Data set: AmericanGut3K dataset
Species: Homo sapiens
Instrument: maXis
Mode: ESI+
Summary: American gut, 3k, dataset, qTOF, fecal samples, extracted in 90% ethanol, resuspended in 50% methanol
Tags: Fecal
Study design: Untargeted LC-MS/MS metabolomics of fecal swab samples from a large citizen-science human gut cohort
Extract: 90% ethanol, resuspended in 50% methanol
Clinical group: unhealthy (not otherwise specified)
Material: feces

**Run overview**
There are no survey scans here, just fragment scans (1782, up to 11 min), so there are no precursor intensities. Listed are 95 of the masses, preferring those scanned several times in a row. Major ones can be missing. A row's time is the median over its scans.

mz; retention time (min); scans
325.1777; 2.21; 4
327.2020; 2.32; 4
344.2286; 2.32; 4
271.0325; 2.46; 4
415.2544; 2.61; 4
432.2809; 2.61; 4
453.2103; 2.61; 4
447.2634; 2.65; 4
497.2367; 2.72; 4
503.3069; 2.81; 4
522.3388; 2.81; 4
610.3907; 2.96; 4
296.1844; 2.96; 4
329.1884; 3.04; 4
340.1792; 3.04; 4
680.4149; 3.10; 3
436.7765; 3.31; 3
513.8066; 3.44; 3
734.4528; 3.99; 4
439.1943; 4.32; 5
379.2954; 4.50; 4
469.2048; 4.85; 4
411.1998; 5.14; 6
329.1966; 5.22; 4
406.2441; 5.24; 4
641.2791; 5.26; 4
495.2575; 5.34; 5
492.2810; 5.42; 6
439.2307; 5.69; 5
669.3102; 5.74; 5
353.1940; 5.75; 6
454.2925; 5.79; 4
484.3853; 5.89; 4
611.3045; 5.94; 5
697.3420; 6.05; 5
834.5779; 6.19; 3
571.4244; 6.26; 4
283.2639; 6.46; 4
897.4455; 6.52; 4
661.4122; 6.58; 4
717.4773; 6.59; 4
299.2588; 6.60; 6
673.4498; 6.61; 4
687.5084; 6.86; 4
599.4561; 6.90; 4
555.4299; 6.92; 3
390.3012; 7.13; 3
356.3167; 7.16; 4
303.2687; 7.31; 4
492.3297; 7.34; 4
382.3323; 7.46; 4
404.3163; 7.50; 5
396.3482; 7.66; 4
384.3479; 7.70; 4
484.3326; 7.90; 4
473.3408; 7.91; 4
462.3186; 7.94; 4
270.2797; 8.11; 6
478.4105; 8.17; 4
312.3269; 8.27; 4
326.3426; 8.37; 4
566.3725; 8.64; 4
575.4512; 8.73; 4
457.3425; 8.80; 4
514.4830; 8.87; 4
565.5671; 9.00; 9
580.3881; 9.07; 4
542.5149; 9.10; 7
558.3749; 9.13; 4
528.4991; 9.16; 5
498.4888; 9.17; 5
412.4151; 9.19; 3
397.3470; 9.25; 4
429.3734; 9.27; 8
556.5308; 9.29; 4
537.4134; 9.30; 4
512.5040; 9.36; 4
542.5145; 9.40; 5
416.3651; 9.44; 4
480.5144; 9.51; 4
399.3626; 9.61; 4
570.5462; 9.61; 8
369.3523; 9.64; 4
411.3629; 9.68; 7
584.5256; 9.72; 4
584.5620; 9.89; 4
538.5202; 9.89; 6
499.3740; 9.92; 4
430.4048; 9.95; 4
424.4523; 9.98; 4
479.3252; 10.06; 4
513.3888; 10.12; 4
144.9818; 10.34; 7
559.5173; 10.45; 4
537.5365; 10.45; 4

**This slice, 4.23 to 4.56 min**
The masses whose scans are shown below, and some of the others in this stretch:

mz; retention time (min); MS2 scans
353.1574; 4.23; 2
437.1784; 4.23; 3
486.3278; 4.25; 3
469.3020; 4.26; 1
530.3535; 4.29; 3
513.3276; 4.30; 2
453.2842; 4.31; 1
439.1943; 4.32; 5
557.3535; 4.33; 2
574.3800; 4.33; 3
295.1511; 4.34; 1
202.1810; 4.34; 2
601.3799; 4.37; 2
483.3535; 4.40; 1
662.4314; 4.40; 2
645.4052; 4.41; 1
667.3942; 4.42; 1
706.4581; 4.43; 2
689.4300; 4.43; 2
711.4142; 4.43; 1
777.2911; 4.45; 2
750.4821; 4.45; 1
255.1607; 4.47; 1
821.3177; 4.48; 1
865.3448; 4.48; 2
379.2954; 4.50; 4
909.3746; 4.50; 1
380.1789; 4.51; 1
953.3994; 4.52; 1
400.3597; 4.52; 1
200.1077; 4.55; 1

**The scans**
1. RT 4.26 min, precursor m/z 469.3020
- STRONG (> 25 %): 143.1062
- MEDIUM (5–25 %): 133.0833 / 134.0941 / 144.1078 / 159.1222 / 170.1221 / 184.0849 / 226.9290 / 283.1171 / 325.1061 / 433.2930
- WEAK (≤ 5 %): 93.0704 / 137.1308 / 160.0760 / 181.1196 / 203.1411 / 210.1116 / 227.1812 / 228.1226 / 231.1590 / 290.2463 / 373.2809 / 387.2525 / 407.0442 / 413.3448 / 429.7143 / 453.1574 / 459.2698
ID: Ion formula C22H45O10+; adduct and structure open. This scan alone may not settle the call.

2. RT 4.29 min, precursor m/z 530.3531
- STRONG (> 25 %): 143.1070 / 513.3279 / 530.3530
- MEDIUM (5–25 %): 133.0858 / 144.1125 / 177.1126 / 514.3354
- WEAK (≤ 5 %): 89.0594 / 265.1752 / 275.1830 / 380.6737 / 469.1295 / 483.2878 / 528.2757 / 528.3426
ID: Tentatively CCCCCC(=O)OCCOCCOCCOCCOCCOCCOCCOCCOCCO (C24H48O11, [M+NH4]+). Confidence 0.70. Likely class: Fatty Acyls.
Fragment ions:
89.0594 C4H9O2+
143.1070 C8H15O2+
177.1126 C8H17O4+
513.3279 C24H49O11+
530.3530 precursor
Possible structures for C24H48O11 [M+NH4]+ (probability):
0.70 CCCCCC(=O)OCCOCCOCCOCCOCCOCCOCCOCCOCCO
0.30 other

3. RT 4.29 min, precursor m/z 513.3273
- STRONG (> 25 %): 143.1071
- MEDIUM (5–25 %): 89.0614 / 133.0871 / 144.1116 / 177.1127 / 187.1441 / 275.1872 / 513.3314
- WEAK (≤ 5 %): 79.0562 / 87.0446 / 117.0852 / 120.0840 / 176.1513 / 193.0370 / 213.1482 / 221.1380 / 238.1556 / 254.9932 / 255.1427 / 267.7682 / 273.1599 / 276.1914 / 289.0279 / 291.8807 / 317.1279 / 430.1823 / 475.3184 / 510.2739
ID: Appears at about the same time as scan 2, and together they fit one molecule, C24H48O11, as [M+NH4]+ there and [M+H]+ here. The ion is then C24H49O11+.
Fragment ions:
143.1071 C8H15O2+
177.1127 C8H17O4+
275.1872 C14H27O5+
513.3314 precursor

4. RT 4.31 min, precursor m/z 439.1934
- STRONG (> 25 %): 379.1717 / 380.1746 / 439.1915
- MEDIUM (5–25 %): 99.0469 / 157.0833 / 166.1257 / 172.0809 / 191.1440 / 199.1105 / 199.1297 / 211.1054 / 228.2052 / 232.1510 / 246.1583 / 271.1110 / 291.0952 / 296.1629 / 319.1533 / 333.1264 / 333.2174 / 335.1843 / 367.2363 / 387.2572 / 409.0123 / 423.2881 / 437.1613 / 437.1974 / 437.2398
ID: Mass differences fit C2H4O2 to 379.1717.

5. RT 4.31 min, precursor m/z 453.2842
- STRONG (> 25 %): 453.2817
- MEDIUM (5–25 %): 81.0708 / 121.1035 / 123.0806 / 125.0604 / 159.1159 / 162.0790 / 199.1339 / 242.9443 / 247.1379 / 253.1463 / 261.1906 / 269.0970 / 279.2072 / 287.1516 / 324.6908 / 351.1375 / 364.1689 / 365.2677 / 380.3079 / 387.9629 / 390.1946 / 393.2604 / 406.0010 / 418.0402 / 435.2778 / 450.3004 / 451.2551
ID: Tentative composition C23H42NaO7+. Another ion of the same compound would help confirm this.

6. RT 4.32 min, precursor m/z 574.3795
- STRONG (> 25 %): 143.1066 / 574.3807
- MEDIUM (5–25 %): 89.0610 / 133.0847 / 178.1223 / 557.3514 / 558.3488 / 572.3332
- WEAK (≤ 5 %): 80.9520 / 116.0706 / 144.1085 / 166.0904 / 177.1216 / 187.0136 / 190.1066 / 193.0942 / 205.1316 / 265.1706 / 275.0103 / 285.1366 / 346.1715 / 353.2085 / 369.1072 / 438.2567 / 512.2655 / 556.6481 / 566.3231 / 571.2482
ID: Tentative composition C26H56NO12+. Confidence 0.67.
Fragment ions:
89.0610 C4H9O2+
143.1066 C8H15O2+
558.3488 C25H52NO12+
574.3807 precursor

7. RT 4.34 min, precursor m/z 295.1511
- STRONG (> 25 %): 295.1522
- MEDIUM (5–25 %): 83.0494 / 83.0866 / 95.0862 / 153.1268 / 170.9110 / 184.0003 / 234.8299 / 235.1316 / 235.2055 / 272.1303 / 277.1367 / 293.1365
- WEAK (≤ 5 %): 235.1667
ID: Tentative composition C14H24NaO5+. This scan alone may not settle the call.

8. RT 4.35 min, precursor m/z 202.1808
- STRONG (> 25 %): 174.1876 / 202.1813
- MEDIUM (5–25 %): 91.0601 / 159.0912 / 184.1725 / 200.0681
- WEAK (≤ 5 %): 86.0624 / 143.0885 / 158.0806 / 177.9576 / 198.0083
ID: Tentative composition C11H24NO2+.

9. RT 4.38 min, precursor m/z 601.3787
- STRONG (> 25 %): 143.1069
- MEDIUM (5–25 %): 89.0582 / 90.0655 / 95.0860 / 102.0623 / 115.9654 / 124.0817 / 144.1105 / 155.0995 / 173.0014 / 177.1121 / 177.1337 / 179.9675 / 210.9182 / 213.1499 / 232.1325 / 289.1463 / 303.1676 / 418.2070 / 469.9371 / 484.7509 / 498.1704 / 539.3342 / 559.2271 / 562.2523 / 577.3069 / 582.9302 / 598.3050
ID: Tentative composition C28H57O13+. This scan alone may not settle the call. Confidence 0.87.
Fragment ions:
95.0860 C7H11+
143.1069 C8H15O2+
177.1121 C8H17O4+
213.1499 C12H21O3+
Possible structures for C28H56O13 [M+H]+ (probability):
0.17 CCC(C)(C)C(=O)OCCOCCOCCOCCOCCOCCOCCOCCOCCOCCOCCO
0.06 CCCCCC(=O)OCCOCCOCCOCCOCCOCCOCCOCCOCCOCCOCCO
0.77 other

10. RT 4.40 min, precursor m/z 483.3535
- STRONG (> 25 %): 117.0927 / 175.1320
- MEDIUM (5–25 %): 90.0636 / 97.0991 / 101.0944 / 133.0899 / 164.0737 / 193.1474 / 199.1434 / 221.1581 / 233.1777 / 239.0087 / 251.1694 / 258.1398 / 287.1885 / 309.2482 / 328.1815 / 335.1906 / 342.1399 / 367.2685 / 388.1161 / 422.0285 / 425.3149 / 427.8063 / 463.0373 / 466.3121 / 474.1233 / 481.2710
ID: Tentative composition C24H51O9+.

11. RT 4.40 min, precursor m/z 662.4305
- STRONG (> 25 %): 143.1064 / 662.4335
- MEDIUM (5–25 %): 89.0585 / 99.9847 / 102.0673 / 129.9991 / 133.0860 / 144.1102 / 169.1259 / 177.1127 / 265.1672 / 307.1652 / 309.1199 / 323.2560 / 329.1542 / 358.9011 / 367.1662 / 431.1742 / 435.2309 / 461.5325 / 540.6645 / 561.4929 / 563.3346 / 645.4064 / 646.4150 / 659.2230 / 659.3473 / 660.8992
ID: Ion formula C30H64NO14+; adduct and structure open. This scan alone may not settle the call. Confidence 0.94.
Fragment ions:
143.1064 C8H15O2+
177.1127 C8H17O4+
309.1199 C12H21O9+
329.1542 C23H21O2+
645.4064 C30H61O14+
662.4335 precursor

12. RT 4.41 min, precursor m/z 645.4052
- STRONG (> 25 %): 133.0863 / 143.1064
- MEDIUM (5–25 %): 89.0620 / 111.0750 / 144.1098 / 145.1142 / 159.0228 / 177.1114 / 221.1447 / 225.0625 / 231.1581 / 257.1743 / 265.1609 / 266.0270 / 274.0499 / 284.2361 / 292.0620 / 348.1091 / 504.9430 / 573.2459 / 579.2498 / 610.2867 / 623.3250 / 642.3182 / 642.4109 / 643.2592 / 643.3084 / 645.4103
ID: Tentative composition C30H61O14+. Confidence 0.88.
Fragment ions:
143.1064 C8H15O2+
225.0625 C7H13O8+
265.1609 C19H21O+
645.4103 precursor

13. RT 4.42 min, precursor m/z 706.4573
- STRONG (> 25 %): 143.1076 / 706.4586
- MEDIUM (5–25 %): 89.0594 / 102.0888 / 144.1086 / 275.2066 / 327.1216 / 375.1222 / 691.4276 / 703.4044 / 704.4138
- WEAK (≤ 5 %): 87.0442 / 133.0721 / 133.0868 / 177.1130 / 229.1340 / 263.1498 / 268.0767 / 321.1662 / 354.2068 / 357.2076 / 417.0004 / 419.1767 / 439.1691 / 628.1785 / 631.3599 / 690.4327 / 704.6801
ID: Tentative composition C32H68NO15+. This scan alone may not settle the call. Confidence 0.82.
Fragment ions:
87.0442 C4H7O2+
89.0594 C4H9O2+
143.1076 C8H15O2+
177.1130 C8H17O4+
263.1498 C12H23O6+
321.1662 C25H21+
354.2068 C22H28NO3+
357.2076 C22H29O4+
419.1767 C15H31O13+
439.1691 C14H31O15+
690.4327 C31H64NO15+
706.4586 precursor

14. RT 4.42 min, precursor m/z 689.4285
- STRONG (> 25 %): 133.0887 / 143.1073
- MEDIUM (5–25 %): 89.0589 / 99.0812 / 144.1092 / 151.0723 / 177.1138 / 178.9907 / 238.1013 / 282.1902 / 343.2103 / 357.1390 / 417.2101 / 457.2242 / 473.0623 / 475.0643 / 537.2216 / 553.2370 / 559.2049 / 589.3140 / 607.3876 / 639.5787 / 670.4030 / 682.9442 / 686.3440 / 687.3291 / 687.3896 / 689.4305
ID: Fragments with one fitting formula: 143.1073 C8H15O2+, 99.0812 C6H11O+.

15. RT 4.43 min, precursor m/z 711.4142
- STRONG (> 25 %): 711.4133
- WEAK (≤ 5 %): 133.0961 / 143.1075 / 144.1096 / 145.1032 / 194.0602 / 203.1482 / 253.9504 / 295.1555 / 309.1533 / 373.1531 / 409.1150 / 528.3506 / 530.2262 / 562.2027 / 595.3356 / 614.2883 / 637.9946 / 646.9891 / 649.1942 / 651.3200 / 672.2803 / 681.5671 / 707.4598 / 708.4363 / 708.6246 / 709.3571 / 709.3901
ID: Tentative composition C32H64NaO15+. Another ion of the same compound would help confirm this.

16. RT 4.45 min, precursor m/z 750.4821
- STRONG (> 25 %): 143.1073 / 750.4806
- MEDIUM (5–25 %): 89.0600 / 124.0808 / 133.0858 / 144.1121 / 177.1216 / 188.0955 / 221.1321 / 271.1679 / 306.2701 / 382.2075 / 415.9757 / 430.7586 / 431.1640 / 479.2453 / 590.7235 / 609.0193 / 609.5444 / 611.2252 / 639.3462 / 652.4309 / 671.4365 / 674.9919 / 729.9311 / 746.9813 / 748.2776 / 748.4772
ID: Fragments with one fitting formula: 143.1073 C8H15O2+, 89.0600 C4H9O2+.

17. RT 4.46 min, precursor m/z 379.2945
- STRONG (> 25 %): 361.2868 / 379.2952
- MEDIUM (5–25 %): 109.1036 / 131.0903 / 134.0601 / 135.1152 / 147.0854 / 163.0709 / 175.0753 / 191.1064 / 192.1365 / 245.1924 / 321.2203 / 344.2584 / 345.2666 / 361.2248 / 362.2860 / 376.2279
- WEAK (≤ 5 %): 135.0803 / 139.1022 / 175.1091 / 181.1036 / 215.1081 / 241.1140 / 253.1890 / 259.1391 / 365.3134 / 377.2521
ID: Tentative composition C22H39N2O3+. This scan alone may not settle the call. Confidence 0.83.
Fragment ions:
134.0601 C8H8NO+
135.0803 C9H11O+
175.0753 C11H11O2+
175.1091 C7H15N2O3+
321.2203 C18H29N2O3+
344.2584 C22H34NO2+
345.2666 C22H35NO2+•
361.2868 C22H37N2O2+
379.2952 precursor

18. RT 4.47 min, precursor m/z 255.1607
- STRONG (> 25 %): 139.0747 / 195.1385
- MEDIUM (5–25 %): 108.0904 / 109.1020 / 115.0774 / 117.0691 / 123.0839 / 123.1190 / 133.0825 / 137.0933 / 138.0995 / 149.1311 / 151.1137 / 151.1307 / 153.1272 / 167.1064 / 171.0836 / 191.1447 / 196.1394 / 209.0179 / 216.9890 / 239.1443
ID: Ion formula C14H23O4+; adduct and structure open. This scan alone may not settle the call. Confidence 0.90.
Fragment ions:
109.1020 C8H13+
153.1272 C10H17O+
167.1064 C10H15O2+
191.1447 C13H19O+
195.1385 C12H19O2+

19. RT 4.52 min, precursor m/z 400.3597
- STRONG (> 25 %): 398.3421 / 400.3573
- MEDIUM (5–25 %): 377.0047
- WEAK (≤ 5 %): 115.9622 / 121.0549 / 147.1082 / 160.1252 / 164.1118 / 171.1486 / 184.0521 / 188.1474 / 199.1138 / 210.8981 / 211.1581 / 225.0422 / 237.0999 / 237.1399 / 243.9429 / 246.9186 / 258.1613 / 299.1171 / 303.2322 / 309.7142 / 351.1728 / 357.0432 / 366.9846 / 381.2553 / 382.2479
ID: Ion formula C27H46NO+; adduct and structure open. This scan alone may not settle the call.

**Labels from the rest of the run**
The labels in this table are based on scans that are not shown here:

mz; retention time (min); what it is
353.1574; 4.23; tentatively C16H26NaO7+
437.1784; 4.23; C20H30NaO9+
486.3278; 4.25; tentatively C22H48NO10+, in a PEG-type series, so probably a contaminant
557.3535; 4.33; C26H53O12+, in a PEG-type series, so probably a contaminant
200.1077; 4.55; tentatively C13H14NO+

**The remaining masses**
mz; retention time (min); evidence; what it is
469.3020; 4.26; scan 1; probably C22H45O10+, in a PEG-type series, so probably a contaminant
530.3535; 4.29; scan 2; tentatively CCCCCC(=O)OCCOCCOCCOCCOCCOCCOCCOCCOCCO, C24H48O11 [M+NH4]+, usually a lab contaminant
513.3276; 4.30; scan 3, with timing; probably [M+H]+ of the molecule that gives 530.3535 (tentatively CCCCCC(=O)OCCOCCOCCOCCOCCOCCOCCOCCOCCO), usually a lab contaminant
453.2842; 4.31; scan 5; tentatively C23H42NaO7+
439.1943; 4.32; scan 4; unknown
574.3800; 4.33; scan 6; tentatively C26H56NO12+, in a PEG-type series, so probably a contaminant
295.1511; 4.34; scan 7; tentatively C14H24NaO5+
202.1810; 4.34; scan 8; tentatively C11H24NO2+
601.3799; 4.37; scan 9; tentatively C28H57O13+, in a PEG-type series, so probably a contaminant
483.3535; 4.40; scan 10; tentatively C24H51O9+
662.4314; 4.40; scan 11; probably C30H64NO14+
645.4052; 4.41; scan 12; tentatively C30H61O14+, in a PEG-type series, so probably a contaminant
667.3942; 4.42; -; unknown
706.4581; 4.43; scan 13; tentatively C32H68NO15+
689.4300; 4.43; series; probably an ethoxylated polymer, in a series with steps of C2H4O
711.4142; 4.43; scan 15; tentatively C32H64NaO15+
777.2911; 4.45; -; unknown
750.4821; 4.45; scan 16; unknown
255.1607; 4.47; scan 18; probably C14H23O4+
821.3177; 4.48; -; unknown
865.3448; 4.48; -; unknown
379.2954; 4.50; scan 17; tentatively C22H39N2O3+
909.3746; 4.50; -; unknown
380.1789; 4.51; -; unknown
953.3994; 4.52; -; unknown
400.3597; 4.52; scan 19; probably C27H46NO+

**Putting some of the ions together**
- At 4.29 min, 2 masses probably come from one molecule, tentatively CCCCCC(=O)OCCOCCOCCOCCOCCOCCOCCOCCOCCO (C24H48O11), usually a lab contaminant: 530.3535 [M+NH4]+ and 513.3276 [M+H]+.